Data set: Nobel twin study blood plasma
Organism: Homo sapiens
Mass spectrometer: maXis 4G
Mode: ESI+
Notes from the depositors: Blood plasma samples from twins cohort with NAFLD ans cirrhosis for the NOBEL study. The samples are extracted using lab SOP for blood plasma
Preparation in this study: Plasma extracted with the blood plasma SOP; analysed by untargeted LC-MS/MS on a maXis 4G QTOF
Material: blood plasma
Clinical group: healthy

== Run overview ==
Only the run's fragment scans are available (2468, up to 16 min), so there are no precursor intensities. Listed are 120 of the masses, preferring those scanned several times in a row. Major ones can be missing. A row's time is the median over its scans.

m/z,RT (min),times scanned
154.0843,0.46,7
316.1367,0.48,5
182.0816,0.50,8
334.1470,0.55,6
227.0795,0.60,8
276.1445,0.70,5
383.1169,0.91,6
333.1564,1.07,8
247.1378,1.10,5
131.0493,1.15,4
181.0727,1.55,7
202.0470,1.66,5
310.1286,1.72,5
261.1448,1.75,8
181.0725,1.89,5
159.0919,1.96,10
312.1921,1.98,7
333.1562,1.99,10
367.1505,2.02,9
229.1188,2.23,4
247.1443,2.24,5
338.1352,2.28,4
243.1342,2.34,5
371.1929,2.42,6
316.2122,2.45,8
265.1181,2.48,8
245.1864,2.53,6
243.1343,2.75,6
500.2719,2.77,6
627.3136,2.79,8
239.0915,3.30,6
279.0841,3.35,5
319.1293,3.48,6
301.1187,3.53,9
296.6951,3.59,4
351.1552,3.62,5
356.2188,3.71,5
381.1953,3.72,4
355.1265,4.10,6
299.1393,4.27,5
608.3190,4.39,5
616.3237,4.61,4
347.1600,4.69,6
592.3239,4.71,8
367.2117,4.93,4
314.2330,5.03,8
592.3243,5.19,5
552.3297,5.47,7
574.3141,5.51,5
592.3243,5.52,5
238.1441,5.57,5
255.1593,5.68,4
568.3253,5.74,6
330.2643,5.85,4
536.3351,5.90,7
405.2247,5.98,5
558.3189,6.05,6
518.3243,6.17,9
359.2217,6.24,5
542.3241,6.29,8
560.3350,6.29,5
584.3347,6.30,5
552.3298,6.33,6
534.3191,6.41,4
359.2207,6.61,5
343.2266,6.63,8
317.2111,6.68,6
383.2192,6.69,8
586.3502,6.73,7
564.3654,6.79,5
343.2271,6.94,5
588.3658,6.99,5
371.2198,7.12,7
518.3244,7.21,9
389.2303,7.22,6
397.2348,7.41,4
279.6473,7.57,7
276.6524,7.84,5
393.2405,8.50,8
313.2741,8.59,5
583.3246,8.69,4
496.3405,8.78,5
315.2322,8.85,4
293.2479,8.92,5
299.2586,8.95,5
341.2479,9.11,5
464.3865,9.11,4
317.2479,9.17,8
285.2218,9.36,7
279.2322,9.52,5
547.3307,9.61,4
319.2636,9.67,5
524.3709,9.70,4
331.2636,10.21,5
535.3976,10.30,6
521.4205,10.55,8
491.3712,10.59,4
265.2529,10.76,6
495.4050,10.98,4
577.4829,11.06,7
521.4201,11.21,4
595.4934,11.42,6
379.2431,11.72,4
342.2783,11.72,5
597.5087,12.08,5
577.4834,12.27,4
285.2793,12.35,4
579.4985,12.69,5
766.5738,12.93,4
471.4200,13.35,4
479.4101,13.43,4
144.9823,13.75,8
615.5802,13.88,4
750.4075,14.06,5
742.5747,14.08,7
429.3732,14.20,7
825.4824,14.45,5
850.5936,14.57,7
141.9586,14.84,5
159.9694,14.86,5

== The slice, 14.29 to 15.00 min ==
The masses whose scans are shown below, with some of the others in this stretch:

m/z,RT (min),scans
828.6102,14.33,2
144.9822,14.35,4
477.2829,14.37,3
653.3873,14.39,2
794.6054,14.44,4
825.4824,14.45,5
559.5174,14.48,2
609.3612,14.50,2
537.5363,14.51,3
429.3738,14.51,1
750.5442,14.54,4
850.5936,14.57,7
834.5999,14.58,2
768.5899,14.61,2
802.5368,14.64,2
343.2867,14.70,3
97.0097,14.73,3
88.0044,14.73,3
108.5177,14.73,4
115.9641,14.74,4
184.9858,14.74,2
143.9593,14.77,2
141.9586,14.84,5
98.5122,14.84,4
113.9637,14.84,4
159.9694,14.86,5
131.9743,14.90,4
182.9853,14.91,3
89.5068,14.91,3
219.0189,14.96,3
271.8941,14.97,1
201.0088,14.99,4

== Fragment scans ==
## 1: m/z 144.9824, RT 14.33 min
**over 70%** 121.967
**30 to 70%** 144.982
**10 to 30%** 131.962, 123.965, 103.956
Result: Likely inorganic or metal-containing ion.

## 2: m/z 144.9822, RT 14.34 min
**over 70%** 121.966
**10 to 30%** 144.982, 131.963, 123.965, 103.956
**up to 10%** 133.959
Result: Likely inorganic or metal-containing ion.

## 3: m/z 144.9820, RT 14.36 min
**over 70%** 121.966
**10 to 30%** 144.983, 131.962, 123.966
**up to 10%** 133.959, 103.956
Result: Likely inorganic or metal-containing ion.

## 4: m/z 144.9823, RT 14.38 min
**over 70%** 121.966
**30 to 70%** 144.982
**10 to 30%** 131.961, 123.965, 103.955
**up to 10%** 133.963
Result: Likely inorganic or metal-containing ion.

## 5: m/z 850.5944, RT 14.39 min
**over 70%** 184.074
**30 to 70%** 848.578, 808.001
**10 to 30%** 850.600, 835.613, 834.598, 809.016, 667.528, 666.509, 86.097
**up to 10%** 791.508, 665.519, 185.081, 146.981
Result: C48H85NO9P+; most likely C48H84NO9P as [M+H]+. No structure assigned.
Peak assignments: 850.600 C48H85NO9P+ precursor; 185.081 C9H13O4+; 184.074 C5H15NO4P+; 86.097 C5H12N+

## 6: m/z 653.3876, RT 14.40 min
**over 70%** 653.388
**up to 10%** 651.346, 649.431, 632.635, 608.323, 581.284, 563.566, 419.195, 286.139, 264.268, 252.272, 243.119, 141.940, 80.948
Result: Likely siloxane background ion. A better scan would help confirm this.

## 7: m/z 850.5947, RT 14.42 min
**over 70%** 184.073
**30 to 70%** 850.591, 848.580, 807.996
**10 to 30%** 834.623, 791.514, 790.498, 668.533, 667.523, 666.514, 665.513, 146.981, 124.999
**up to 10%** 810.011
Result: Likely the lipid PC 40:6;O (C48H84NO9P, [M+H]+).
Peak assignments: 850.591 C48H85NO9P+ precursor; 667.523 C43H72O3P+; 184.073 C5H15NO4P+; 146.981 C3HNO6+•; 124.999 C2H6O4P+

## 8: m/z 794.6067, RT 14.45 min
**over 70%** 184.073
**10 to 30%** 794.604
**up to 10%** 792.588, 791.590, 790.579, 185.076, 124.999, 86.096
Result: A weak lead: PC O-38:5, C46H84NO7P, [M+H]+. A better scan would help confirm this.
Peak assignments: 794.604 C46H85NO7P+ precursor; 184.073 C5H15NO4P+; 124.999 C2H6O4P+; 86.096 C5H12N+

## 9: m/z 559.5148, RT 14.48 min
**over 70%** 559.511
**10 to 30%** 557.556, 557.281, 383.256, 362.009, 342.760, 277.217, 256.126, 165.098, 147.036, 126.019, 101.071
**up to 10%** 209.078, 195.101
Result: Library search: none. No confident formula. By mass alone: 126.019 C5H4NO3+, 101.071 C4H9N2O+.

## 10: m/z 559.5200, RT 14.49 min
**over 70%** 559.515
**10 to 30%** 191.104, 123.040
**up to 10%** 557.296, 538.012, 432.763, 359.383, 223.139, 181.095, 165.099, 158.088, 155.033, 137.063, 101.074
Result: Tentative composition C34H68N2NaO2+. This ion alone may not settle the call.

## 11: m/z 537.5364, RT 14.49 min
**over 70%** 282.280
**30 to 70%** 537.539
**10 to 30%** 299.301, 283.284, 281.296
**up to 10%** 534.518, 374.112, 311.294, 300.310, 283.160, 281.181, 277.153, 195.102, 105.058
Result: C34H69N2O2+; most likely C34H68N2O2 as [M+H]+. No structure assigned. A better scan would help confirm this.
Peak assignments: 537.539 C34H69N2O2+ precursor; 311.294 C20H39O2+; 282.280 C18H36NO+; 281.296 C18H37N2+
Structure candidates for C34H68N2O2 [M+H]+, most likely first: N-[2-(hexadecanoylamino)ethyl]hexadecanamide, CCCCCCCCCCCCCCCC(=O)NCCNC(=O)CCCCCCCCCCCCCCC 0.23; 2-hexyl-N-[2-(2-hexyldecanoylamino)ethyl]decanamide, CCCCCCCCC(CCCCCC)C(=O)NCCNC(=O)C(CCCCCC)CCCCCCCC 0.04; not listed 0.73

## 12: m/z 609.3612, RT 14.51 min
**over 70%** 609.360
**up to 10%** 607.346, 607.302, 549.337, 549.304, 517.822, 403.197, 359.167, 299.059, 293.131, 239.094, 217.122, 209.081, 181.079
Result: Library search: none. No confident formula.

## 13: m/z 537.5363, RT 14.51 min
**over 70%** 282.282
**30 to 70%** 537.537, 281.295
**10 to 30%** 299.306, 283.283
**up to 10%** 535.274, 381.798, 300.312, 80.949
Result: Tentative composition C34H69N2O2+. A better scan would help confirm this. Much of the strong signal is not assigned to this ion.

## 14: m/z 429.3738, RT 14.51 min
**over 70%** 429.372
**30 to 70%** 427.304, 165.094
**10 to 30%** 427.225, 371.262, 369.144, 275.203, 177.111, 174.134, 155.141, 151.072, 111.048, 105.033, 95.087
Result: Tentative composition C29H49O2+. A better scan would help confirm this. Much of the strong signal is not assigned to this ion.

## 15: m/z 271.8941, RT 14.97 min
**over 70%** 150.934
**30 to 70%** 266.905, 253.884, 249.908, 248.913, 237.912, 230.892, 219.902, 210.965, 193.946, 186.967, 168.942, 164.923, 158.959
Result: Likely inorganic or metal-containing ion.

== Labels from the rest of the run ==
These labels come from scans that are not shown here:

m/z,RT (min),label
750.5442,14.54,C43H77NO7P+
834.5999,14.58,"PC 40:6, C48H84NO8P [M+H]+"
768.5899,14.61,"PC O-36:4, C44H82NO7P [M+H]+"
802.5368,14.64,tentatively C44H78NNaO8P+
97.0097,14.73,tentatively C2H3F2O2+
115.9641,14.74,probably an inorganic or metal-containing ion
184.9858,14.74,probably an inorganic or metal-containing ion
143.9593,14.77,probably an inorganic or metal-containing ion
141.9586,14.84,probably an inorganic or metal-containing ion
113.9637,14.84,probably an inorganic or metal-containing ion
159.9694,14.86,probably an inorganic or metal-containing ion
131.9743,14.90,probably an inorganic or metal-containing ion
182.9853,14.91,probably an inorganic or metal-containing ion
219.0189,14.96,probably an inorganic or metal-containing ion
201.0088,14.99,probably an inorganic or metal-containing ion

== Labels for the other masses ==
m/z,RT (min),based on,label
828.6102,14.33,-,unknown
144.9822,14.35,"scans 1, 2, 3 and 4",probably an inorganic or metal-containing ion
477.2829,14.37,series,"probably an ethoxylated polymer, one of a series with steps of C2H4O"
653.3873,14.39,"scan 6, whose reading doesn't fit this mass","probably an ethoxylated polymer, one of a series with steps of C2H4O"
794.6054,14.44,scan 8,"tentatively PC O-38:5, C46H84NO7P [M+H]+"
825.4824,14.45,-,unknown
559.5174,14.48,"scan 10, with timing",probably [M+Na]+ of the molecule that gives 537.5363 (C34H68N2O2)
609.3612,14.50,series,"probably an ethoxylated polymer, one of a series with steps of C2H4O"
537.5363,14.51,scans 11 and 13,probably C34H68N2O2 [M+H]+
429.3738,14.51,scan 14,tentatively C29H49O2+ (the spectrum may be mixed)
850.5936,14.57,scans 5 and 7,"likely PC 40:6;O, C48H84NO9P [M+H]+"
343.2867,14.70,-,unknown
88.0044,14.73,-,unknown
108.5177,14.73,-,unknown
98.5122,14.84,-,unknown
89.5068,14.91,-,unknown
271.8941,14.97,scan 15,probably an inorganic or metal-containing ion

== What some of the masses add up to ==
- At 14.51 min, 2 masses probably come from one molecule, C34H68N2O2: 537.5363 [M+H]+ and 559.5174 [M+Na]+.